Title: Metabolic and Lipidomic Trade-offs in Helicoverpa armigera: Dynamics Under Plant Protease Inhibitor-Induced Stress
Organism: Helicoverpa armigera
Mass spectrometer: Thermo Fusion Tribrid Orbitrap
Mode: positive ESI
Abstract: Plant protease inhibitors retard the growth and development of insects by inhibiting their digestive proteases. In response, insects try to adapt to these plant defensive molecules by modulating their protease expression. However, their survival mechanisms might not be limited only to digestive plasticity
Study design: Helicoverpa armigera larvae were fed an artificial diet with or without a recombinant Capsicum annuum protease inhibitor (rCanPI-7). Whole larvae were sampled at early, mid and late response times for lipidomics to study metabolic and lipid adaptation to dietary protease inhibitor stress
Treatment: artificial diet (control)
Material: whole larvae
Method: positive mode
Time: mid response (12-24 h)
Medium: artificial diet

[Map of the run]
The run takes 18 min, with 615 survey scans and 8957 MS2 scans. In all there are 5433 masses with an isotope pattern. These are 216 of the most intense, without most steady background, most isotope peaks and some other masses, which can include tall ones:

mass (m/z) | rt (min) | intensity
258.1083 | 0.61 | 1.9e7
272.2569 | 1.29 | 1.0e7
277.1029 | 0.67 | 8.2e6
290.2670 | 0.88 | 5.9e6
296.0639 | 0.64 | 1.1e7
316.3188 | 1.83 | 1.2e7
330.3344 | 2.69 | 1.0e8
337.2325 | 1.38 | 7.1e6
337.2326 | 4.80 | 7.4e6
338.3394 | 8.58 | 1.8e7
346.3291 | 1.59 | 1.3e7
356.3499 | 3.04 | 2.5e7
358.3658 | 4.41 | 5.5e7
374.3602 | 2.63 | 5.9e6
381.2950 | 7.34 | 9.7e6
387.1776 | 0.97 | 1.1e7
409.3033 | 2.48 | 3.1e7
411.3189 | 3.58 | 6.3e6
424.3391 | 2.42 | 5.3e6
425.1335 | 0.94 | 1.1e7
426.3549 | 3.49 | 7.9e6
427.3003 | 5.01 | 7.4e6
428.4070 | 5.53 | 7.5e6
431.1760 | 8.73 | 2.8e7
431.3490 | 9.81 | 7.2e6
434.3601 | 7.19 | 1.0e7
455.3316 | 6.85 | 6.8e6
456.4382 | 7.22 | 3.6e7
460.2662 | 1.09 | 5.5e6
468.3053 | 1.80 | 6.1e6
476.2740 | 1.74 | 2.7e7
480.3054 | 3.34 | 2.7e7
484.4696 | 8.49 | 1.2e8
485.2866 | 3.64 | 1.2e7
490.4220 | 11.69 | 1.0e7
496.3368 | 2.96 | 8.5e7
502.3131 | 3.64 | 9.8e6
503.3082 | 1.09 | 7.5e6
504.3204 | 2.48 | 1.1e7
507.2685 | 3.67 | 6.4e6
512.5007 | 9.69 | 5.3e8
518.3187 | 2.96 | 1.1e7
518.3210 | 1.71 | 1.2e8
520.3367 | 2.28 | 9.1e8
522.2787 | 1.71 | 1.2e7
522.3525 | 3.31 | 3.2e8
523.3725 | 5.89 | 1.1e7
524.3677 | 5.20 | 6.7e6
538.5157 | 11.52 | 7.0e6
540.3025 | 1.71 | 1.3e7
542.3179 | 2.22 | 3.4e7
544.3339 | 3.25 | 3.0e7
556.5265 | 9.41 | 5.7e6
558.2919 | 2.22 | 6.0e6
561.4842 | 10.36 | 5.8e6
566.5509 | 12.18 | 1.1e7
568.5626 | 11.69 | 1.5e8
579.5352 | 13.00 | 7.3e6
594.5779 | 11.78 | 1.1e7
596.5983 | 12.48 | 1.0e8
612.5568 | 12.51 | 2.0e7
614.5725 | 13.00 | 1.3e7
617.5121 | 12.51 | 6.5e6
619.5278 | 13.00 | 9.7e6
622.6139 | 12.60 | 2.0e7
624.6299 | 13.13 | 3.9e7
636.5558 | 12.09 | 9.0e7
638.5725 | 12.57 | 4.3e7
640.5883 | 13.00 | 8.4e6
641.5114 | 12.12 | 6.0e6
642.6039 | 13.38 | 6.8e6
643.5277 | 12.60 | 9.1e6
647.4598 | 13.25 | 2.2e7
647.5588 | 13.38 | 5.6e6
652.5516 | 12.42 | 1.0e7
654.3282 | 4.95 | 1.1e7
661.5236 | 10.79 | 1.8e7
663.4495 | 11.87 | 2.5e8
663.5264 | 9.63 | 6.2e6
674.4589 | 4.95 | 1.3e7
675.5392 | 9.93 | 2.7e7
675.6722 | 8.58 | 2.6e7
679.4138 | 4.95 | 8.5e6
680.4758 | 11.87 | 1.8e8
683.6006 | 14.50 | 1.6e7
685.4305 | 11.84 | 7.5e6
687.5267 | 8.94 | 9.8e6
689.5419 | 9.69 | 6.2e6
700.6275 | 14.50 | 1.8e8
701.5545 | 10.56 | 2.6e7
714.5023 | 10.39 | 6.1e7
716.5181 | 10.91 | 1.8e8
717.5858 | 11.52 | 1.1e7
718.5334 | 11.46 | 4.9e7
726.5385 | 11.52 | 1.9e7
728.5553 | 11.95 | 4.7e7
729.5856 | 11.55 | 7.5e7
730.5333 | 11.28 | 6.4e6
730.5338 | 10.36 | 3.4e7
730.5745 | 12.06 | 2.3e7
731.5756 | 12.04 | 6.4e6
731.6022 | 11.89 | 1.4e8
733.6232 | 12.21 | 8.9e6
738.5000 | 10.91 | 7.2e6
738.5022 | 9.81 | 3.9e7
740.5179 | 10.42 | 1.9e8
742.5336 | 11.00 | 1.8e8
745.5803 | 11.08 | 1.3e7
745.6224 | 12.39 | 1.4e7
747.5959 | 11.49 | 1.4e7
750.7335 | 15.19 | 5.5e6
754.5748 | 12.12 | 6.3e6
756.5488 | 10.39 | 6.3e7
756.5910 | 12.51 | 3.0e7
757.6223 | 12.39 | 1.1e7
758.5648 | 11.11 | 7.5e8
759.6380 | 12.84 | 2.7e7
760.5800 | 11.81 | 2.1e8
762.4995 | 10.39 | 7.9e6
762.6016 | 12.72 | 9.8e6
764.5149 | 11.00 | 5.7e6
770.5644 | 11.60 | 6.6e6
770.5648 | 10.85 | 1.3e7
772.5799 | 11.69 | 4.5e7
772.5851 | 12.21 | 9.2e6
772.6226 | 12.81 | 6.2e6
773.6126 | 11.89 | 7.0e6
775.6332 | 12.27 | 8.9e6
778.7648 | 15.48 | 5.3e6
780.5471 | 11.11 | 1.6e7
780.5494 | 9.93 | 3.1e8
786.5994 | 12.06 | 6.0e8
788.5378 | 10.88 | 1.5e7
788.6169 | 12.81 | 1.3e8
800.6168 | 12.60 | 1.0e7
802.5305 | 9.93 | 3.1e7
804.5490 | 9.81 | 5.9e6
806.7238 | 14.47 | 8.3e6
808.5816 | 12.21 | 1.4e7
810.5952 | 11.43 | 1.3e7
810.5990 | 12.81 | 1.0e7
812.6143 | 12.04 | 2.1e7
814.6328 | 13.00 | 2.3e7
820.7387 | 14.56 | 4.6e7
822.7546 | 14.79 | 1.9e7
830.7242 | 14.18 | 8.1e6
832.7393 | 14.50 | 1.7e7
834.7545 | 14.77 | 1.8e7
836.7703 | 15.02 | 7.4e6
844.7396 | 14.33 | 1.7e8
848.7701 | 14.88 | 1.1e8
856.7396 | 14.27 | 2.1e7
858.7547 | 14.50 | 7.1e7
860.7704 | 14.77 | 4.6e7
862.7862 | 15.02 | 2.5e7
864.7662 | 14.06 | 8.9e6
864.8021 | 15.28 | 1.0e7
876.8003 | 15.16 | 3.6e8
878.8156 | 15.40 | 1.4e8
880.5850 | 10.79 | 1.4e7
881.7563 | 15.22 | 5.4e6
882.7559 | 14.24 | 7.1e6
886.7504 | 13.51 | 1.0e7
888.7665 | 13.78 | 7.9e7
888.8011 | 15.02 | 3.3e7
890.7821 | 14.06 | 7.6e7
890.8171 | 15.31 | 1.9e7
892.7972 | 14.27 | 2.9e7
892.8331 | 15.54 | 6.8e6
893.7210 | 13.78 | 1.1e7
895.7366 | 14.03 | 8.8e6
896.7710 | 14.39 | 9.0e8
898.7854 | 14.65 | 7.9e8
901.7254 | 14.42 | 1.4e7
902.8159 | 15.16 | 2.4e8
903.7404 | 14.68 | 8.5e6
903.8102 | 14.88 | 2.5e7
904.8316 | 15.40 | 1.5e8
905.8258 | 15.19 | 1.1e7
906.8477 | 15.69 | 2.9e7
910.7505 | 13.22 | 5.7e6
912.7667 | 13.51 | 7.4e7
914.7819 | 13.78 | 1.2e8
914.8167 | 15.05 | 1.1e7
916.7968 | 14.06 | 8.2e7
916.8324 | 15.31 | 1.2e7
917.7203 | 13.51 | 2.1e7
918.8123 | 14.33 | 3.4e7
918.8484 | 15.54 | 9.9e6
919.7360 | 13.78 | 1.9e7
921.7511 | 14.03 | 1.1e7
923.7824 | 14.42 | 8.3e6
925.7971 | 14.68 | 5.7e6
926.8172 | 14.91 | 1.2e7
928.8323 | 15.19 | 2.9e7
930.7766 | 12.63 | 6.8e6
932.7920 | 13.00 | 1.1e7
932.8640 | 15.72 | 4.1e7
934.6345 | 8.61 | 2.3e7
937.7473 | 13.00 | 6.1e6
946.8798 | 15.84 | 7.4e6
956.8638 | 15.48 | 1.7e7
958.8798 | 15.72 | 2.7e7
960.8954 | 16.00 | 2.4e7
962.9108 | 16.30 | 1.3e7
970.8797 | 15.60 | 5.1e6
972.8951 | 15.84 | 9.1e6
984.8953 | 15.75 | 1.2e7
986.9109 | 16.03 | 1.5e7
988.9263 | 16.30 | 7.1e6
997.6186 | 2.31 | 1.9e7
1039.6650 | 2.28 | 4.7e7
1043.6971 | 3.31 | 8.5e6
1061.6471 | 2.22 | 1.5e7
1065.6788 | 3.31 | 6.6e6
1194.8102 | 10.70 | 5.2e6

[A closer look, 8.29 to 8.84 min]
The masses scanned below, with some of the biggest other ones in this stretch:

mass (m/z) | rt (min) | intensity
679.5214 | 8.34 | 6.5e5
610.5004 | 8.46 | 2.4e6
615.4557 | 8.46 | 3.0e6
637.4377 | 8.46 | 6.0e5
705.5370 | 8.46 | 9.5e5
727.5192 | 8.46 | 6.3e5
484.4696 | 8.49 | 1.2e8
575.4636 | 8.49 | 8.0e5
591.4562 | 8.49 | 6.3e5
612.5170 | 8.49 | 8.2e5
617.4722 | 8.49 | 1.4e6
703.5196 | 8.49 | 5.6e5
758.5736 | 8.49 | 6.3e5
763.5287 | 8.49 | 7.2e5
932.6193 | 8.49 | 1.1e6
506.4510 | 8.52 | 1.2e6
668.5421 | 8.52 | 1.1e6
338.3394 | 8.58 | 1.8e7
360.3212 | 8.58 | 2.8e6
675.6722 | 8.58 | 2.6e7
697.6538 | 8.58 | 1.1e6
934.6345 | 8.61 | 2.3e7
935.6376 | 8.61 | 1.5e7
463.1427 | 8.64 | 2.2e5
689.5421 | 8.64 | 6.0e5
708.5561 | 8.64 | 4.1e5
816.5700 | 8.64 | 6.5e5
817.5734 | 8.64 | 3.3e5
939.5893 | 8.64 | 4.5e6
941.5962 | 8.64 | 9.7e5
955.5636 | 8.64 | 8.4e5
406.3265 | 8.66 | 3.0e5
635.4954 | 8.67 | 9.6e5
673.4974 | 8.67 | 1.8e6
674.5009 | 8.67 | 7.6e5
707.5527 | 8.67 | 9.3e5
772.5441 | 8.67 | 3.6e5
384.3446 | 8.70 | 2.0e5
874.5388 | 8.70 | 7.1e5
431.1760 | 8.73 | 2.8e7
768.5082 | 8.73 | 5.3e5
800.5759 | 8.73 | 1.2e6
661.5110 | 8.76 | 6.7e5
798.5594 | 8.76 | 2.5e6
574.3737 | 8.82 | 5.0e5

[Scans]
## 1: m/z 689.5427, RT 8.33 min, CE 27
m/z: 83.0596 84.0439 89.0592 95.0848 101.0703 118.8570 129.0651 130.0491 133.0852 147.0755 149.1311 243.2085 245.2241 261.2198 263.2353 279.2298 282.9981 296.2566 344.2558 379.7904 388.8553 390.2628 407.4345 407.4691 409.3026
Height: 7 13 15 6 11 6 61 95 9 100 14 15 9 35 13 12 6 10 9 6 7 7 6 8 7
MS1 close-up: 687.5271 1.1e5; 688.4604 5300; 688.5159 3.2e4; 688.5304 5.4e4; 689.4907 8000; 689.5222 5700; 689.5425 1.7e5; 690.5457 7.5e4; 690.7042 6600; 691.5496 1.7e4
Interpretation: Likely formula C41H72N2O6 ([M+H]+, ion C41H73N2O6+). Likely class: Carboxylic acids and derivatives.
Possible structures for C41H72N2O6 [M+H]+ (probability):
  CCCCCCCCC=CCCCCCCCC(=O)OC(C)CCCC=CCC=CCCCCCCCC(=O)NC(CCC(N)=O)C(=O)O (in silico) 0.07
  CCCCCC=CCC=CC(CCCCCCC(=O)NC(CCC(N)=O)C(=O)O)OC(=O)CCCCCCCC=CCCCCCCCC (in silico) 0.05
  none of these 0.88
Peak formulas, by exact mass:
  83.0596 C4H7N2+
  84.0439 C4H6NO+
  95.0848 C7H11+
  101.0703 C4H9N2O+
  129.0651 C5H9N2O2+
  130.0491 C5H8NO3+
  147.0755 C5H11N2O3+
  149.1311 C11H17+
  243.2085 C18H27+
  245.2241 C18H29+
  261.2198 C18H29O+
  263.2353 C18H31O+
  279.2298 C18H31O2+
  296.2566 C18H34NO2+
  344.2558 C22H34NO2+
  390.2628 C23H36NO4+
  407.4345 C27H55N2+
  409.3026 C23H41N2O4+

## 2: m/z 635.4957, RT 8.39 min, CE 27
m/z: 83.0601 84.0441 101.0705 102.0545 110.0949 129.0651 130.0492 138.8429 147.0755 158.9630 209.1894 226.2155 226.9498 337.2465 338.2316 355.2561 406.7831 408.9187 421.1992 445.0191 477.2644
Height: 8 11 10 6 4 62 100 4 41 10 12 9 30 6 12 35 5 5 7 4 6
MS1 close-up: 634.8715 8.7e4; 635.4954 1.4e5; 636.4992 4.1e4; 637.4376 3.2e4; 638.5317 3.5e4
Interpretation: Likely formula C37H66N2O6 ([M+H]+, ion C37H67N2O6+). Likely class: Carboxylic acids and derivatives.
Possible structures for C37H66N2O6 [M+H]+ (probability):
  CCCCCC=CCC=CCCCCCCCC(=O)OC(CCCCCC)CCCCCCC(=O)NC(CCC(N)=O)C(=O)O (in silico) 0.20
  CCCCCC=CCC=CCCCCCCCC(=O)OC(CCCCCCCCCCC)CC(=O)NC(CCC(N)=O)C(=O)O (in silico) 0.03
  none of these 0.77
Peak formulas, by exact mass:
  83.0601 C4H7N2+
  84.0441 C4H6NO+
  101.0705 C4H9N2O+
  102.0545 C4H8NO2+
  110.0949 C7H12N+
  129.0651 C5H9N2O2+
  130.0492 C5H8NO3+
  147.0755 C5H11N2O3+
  209.1894 C14H25O+
  226.2155 C14H28NO+
  337.2465 C19H33N2O3+
  338.2316 C19H32NO4+
  355.2561 C19H35N2O4+

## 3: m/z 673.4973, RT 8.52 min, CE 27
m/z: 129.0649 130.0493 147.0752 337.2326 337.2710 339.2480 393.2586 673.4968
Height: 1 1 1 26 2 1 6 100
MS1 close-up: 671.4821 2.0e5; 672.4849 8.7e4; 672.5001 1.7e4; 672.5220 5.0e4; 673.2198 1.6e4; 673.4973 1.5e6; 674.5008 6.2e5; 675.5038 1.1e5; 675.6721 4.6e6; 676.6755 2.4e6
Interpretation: Likely formula C39H70O7 ([M+Na]+, ion C39H70NaO7+).

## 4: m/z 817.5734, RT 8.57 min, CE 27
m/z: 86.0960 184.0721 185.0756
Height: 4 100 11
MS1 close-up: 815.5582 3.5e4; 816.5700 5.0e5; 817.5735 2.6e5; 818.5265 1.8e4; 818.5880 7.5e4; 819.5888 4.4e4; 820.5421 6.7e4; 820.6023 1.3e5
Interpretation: A weak lead: PC 36:3;O2, C44H82NO10P, [M+H]+. The selected precursor is its M+1 isotope peak.

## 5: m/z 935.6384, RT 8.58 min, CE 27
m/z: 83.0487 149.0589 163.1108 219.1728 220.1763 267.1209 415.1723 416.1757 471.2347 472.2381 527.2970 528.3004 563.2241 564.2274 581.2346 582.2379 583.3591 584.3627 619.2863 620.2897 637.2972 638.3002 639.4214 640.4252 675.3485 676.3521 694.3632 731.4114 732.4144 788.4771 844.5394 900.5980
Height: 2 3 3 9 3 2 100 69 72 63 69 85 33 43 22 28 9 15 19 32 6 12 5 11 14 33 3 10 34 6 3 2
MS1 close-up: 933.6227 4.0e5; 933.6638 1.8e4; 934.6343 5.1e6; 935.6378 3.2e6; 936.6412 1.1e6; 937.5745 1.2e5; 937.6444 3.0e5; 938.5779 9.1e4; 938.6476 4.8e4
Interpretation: Tentatively CC(C)(C)c1cc(CCC(=O)OCC(CO)(COC(=O)CCc2cc(C(C)(C)C)c(O)c(C(C)(C)C)c2)COC(=O)CCc2cc(C(C)(C)C)c(O)c(C(C)(C)C)c2)cc(C(C)(C)C)c1O (C56H84O10, [M+NH4]+). The selected precursor is its M+1 isotope peak.

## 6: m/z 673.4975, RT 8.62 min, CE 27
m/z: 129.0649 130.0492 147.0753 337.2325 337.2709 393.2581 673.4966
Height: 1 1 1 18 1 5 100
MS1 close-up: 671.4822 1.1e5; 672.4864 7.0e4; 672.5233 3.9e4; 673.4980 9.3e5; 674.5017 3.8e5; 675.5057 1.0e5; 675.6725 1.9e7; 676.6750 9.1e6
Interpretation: Likely formula C39H70O7 ([M+Na]+, ion C39H70NaO7+).

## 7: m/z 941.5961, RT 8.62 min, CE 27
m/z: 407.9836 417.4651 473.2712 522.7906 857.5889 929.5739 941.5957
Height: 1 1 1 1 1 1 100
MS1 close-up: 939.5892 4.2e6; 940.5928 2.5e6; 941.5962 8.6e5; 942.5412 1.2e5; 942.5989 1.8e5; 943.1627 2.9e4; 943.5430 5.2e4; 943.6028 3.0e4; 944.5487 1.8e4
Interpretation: Best ion formula, uncertain: C56H84NaO10+. The selected precursor is its M+2 isotope peak.

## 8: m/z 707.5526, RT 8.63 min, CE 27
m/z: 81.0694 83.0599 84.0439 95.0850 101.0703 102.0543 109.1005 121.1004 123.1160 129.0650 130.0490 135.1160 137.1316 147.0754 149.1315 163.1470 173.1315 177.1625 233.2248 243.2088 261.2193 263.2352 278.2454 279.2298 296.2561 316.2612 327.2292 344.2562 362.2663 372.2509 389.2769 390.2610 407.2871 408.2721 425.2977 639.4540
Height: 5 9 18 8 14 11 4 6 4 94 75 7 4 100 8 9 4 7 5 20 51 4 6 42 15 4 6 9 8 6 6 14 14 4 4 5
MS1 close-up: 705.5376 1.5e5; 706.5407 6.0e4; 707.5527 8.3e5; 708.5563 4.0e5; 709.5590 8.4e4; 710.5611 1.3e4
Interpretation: Best ion formula, uncertain: C41H75N2O7+.
Peak formulas, by exact mass:
  81.0694 C6H9+
  83.0599 C4H7N2+
  84.0439 C4H6NO+
  95.0850 C7H11+
  101.0703 C4H9N2O+
  102.0543 C4H8NO2+
  109.1005 C8H13+
  121.1004 C9H13+
  129.0650 C5H9N2O2+
  130.0490 C5H8NO3+
  135.1160 C10H15+
  137.1316 C10H17+
  147.0754 C5H11N2O3+
  149.1315 C11H17+
  163.1470 C12H19+
  173.1315 C13H17+
  177.1625 C13H21+
  233.2248 C17H29+
  243.2088 C18H27+
  261.2193 C18H29O+
  278.2454 C18H32NO+
  279.2298 C18H31O2+
  296.2561 C18H34NO2+
  344.2562 C22H34NO2+
  362.2663 C22H36NO3+
  372.2509 C23H34NO3+
  389.2769 C23H37N2O3+
  390.2610 C23H36NO4+
  407.2871 C23H39N2O4+

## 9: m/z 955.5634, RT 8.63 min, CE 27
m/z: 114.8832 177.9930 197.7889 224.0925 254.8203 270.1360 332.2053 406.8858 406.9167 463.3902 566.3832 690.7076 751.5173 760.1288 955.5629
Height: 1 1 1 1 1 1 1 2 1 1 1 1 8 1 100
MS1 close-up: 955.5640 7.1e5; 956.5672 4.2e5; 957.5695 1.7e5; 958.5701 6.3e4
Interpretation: Tentatively CC(C)(C)c1cc(CCC(=O)OCC(CO)(COC(=O)CCc2cc(C(C)(C)C)c(O)c(C(C)(C)C)c2)COC(=O)CCc2cc(C(C)(C)C)c(O)c(C(C)(C)C)c2)cc(C(C)(C)C)c1O (C56H84O10, [M+K]+). Another ion of the same compound would help confirm this.

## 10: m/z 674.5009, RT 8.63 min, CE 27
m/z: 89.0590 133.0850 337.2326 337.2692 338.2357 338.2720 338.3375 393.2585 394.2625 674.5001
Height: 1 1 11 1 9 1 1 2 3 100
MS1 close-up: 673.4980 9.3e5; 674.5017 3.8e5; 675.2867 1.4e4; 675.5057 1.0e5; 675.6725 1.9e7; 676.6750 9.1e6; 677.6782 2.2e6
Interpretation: Best ion formula, uncertain: C39H70NaO7+.

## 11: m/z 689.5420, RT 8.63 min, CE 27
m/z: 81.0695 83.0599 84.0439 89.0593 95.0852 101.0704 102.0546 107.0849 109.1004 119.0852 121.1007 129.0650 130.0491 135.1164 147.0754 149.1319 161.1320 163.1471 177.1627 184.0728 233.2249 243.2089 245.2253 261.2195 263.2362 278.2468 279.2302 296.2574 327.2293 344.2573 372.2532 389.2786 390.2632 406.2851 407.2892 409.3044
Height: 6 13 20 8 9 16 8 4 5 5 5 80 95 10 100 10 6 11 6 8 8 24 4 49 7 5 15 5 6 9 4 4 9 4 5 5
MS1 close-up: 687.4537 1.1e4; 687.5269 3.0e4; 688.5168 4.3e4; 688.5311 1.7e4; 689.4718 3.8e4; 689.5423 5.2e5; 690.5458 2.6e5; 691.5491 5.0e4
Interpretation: Likely formula C41H72N2O6 ([M+H]+, ion C41H73N2O6+). Likely class: Carboxylic acids and derivatives.
Possible structures for C41H72N2O6 [M+H]+ (probability):
  CCCCCCCCC=CCCCCCCCC(=O)OC(C)CCCC=CCC=CCCCCCCCC(=O)NC(CCC(N)=O)C(=O)O (in silico) 0.07
  CCCCCC=CCC=CC(CCCCCCC(=O)NC(CCC(N)=O)C(=O)O)OC(=O)CCCCCCCC=CCCCCCCCC (in silico) 0.05
  none of these 0.88
Peak formulas, by exact mass:
  81.0695 C6H9+
  83.0599 C4H7N2+
  84.0439 C4H6NO+
  95.0852 C7H11+
  101.0704 C4H9N2O+
  102.0546 C4H8NO2+
  107.0849 C8H11+
  109.1004 C8H13+
  119.0852 C9H11+
  121.1007 C9H13+
  129.0650 C5H9N2O2+
  130.0491 C5H8NO3+
  135.1164 C10H15+
  147.0754 C5H11N2O3+
  149.1319 C11H17+
  161.1320 C12H17+
  163.1471 C12H19+
  177.1627 C13H21+
  233.2249 C17H29+
  243.2089 C18H27+
  245.2253 C18H29+
  261.2195 C18H29O+
  263.2362 C18H31O+
  278.2468 C18H32NO+
  279.2302 C18H31O2+
  296.2574 C18H34NO2+
  344.2573 C22H34NO2+
  372.2532 C23H34NO3+
  389.2786 C23H37N2O3+
  390.2632 C23H36NO4+
  407.2892 C23H39N2O4+
  409.3044 C23H41N2O4+

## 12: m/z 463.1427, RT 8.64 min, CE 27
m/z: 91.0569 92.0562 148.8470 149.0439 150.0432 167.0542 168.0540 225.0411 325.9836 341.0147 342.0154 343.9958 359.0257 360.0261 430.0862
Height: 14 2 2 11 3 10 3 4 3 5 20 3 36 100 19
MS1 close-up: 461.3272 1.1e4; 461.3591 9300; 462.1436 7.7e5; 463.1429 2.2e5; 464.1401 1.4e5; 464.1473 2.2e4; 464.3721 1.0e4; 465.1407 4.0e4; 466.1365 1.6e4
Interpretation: Likely siloxane background ion. A better scan would help confirm this.

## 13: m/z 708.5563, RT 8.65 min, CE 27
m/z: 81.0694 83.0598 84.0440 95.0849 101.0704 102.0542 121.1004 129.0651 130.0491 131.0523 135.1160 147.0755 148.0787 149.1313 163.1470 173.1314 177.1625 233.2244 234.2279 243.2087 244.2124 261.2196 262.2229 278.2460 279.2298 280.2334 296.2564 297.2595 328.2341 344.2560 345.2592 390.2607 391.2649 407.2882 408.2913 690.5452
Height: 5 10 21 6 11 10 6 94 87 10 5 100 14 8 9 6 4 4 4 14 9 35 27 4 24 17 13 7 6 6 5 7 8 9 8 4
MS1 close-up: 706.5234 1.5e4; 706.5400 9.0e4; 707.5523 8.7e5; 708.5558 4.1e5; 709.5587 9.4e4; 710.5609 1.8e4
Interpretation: Low-mass fragments fit 102.0542 C4H8NO2+, 101.0704 C4H9N2O+.

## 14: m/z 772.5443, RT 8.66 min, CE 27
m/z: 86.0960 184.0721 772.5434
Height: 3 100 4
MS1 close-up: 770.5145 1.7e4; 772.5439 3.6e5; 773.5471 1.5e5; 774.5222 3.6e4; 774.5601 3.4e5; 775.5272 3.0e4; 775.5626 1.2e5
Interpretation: Probably PC 34:3;O, C42H78NO9P, as [M+H]+.
Peak formulas, by exact mass:
  184.0721 C5H15NO4P+
  772.5434 precursor

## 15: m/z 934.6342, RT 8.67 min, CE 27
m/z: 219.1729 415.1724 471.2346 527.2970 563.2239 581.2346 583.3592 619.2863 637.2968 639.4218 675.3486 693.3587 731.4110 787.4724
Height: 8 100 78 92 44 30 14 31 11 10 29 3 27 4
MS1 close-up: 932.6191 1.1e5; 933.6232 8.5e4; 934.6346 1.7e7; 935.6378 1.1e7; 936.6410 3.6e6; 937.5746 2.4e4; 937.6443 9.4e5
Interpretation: Elutes with scan 9, and together they fit one molecule, C56H84O10, as [M+K]+ there and [M+NH4]+ here. Tentatively CC(C)(C)c1cc(CCC(=O)OCC(CO)(COC(=O)CCc2cc(C(C)(C)C)c(O)c(C(C)(C)C)c2)COC(=O)CCc2cc(C(C)(C)C)c(O)c(C(C)(C)C)c2)cc(C(C)(C)C)c1O (C56H84O10, [M+NH4]+).
Possible structures for C56H84O10 [M+NH4]+ (probability):
  CC(C)(C)c1cc(CCC(=O)OCC(CO)(COC(=O)CCc2cc(C(C)(C)C)c(O)c(C(C)(C)C)c2)COC(=O)CCc2cc(C(C)(C)C)c(O)c(C(C)(C)C)c2)cc(C(C)(C)C)c1O 0.70
  none of these 0.30
Peak formulas, by exact mass:
  219.1729 C15H23O+
  415.1724 C23H27O7+
  527.2970 C31H43O7+
  581.2346 C32H37O10+
  583.3592 C35H51O7+
  637.2968 C36H45O10+
  639.4218 C39H59O7+

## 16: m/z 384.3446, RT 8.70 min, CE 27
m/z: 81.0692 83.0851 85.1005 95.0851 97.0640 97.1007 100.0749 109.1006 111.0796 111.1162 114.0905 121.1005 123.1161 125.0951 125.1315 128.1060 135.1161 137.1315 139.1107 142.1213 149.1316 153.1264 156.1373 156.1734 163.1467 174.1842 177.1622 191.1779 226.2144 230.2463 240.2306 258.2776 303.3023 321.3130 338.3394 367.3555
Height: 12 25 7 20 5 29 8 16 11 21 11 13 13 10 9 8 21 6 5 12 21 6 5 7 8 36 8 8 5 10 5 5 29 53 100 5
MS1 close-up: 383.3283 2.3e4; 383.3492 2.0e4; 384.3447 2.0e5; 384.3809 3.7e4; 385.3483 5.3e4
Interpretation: Likely formula C23H45NO3 ([M+H]+, ion C23H46NO3+).
Possible structures for C23H45NO3 [M+H]+ (probability):
  23-amino-23-oxotricosanoic acid, NC(=O)CCCCCCCCCCCCCCCCCCCCCC(=O)O 0.30
  none of these 0.70
Peak formulas, by exact mass:
  81.0692 C6H9+
  83.0851 C6H11+
  85.1005 C6H13+
  95.0851 C7H11+
  97.0640 C6H9O+
  97.1007 C7H13+
  100.0749 C5H10NO+
  109.1006 C8H13+
  111.0796 C7H11O+
  111.1162 C8H15+
  114.0905 C6H12NO+
  121.1005 C9H13+
  123.1161 C9H15+
  125.0951 C8H13O+
  125.1315 C9H17+
  128.1060 C7H14NO+
  135.1161 C10H15+
  137.1315 C10H17+
  139.1107 C9H15O+
  142.1213 C8H16NO+
  149.1316 C11H17+
  153.1264 C10H17O+
  156.1373 C9H18NO+
  156.1734 C10H22N+
  163.1467 C12H19+
  174.1842 C10H24NO+
  177.1622 C13H21+
  191.1779 C14H23+
  226.2144 C14H28NO+ loss of C9H18O2
  230.2463 C14H32NO+ loss of C9H14O2
  240.2306 C15H30NO+ loss of C8H16O2
  258.2776 C16H36NO+ loss of C7H10O2
  303.3023 C22H39+
  321.3130 C22H41O+ loss of CH5NO2
  338.3394 C22H44NO+ loss of CH2O2

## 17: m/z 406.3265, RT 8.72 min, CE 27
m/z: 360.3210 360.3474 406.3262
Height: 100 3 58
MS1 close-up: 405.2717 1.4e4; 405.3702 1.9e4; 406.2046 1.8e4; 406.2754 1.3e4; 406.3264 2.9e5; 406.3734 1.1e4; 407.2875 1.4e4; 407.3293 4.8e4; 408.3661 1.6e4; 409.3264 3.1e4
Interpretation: Best ion formula, uncertain: C23H45NNaO3+. A better scan would help confirm this.
Possible structures for C23H45NO3 [M+Na]+ (probability):
  Serinolamide A, CCCCCCCCCCCCCC=CCCC(=O)N(C)C(CO)COC 0.11
  none of these 0.89
Peak formulas, by exact mass:
  360.3210 C22H43NNaO+ loss of CH2O2
  406.3262 precursor

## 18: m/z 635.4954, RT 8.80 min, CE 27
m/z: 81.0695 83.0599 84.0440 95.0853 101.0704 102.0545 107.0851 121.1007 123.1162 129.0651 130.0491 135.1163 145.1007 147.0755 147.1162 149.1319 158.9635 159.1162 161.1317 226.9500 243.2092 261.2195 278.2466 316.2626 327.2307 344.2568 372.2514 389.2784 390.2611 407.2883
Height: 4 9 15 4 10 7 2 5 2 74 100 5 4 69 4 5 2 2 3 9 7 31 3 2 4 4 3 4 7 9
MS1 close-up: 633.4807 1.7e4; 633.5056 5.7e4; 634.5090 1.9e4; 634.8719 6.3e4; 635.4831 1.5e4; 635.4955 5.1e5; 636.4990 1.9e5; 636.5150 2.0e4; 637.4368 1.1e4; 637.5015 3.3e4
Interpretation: Likely formula C37H66N2O6 ([M+H]+, ion C37H67N2O6+). Likely class: Carboxylic acids and derivatives.
Possible structures for C37H66N2O6 [M+H]+ (probability):
  CCCCCC=CCC=CC(CCCCCCC(=O)NC(CCC(N)=O)C(=O)O)OC(=O)CCCCCCCCCCCCC (in silico) 0.17
  CCC=CCC=CC(CCCCCCCCCC(=O)NC(CCC(N)=O)C(=O)O)OC(=O)CCCCCCCCCCCCC (in silico) 0.05
  none of these 0.78
Peak formulas, by exact mass:
  81.0695 C6H9+
  83.0599 C4H7N2+
  84.0440 C4H6NO+
  95.0853 C7H11+
  101.0704 C4H9N2O+
  102.0545 C4H8NO2+
  121.1007 C9H13+
  129.0651 C5H9N2O2+
  130.0491 C5H8NO3+
  135.1163 C10H15+
  147.0755 C5H11N2O3+
  149.1319 C11H17+
  243.2092 C18H27+
  261.2195 C18H29O+
  344.2568 C22H34NO2+
  390.2611 C23H36NO4+
  407.2883 C23H39N2O4+

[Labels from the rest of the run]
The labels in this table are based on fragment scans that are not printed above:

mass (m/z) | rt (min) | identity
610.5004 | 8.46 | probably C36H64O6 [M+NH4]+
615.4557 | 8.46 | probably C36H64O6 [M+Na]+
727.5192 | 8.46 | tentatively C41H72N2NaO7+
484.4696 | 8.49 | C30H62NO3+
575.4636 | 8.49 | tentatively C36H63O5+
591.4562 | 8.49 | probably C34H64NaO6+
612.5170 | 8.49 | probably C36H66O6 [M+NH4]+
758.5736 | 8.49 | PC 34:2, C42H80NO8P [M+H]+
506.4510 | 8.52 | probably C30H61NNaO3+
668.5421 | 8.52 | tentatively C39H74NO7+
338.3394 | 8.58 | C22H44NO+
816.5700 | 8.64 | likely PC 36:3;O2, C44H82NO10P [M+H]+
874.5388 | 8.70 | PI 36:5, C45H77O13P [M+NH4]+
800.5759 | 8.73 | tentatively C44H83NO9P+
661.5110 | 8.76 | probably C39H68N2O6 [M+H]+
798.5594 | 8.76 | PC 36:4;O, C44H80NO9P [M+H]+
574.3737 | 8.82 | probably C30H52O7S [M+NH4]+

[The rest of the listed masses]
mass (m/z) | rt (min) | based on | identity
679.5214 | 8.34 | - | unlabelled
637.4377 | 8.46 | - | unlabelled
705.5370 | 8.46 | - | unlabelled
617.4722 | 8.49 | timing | probably [M+Na]+ of the molecule that gives 612.5170 (C36H66O6)
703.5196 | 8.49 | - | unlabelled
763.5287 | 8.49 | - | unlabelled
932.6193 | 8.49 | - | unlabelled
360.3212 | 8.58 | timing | probably [M+Na]+ of the molecule that gives 338.3394 (C22H43NO)
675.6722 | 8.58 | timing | probably [2M+H]+ of the molecule that gives 338.3394 (C22H43NO)
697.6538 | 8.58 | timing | probably [2M+Na]+ of the molecule that gives 338.3394 (C22H43NO)
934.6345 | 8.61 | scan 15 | tentatively CC(C)(C)c1cc(CCC(=O)OCC(CO)(COC(=O)CCc2cc(C(C)(C)C)c(O)c(C(C)(C)C)c2)COC(=O)CCc2cc(C(C)(C)C)c(O)c(C(C)(C)C)c2)cc(C(C)(C)C)c1O, C56H84O10 [M+NH4]+, usually a lab contaminant
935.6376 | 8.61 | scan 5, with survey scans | probably an isotope peak of 934.6345
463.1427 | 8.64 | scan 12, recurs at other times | probably a siloxane background ion (perhaps background, or a peak's tail)
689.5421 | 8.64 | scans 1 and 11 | probably C41H72N2O6 [M+H]+
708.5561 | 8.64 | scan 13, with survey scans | probably an isotope peak of 707.5527
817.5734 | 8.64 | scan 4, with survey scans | probably an isotope peak of 816.5700
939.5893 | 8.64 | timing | probably [M+Na]+ of the molecule that gives 934.6345 (C56H84O10), usually a lab contaminant
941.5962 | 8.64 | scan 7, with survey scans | probably an isotope peak of 939.5893
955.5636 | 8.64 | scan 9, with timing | probably [M+K]+ of the molecule that gives 934.6345 (C56H84O10), usually a lab contaminant
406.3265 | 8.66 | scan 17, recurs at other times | tentatively C23H45NNaO3+ (perhaps background, or a peak's tail)
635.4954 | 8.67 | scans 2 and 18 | probably C37H66N2O6 [M+H]+
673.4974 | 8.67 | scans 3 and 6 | probably C39H70O7 [M+Na]+
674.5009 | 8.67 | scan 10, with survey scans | probably an isotope peak of 673.4974
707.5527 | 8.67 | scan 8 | tentatively C41H75N2O7+
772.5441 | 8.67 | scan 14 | likely PC 34:3;O, C42H78NO9P [M+H]+
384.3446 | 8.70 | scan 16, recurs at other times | probably C23H45NO3 [M+H]+ (perhaps background, or a peak's tail)
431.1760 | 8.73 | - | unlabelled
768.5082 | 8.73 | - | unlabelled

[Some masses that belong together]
- At 8.49 min, 2 masses probably come from one molecule, C36H66O6: 612.5170 [M+NH4]+ and 617.4722 [M+Na]+.
- At 8.58 min, 4 masses probably come from one molecule, C22H43NO: 338.3394 [M+H]+, 360.3212 [M+Na]+, 675.6722 [2M+H]+ and 697.6538 [2M+Na]+.
- At 8.61 min, 3 masses probably come from one molecule, tentatively CC(C)(C)c1cc(CCC(=O)OCC(CO)(COC(=O)CCc2cc(C(C)(C)C)c(O)c(C(C)(C)C)c2)COC(=O)CCc2cc(C(C)(C)C)c(O)c(C(C)(C)C)c2)cc(C(C)(C)C)c1O (C56H84O10), usually a lab contaminant: 934.6345 [M+NH4]+, 939.5893 [M+Na]+ and 955.5636 [M+K]+.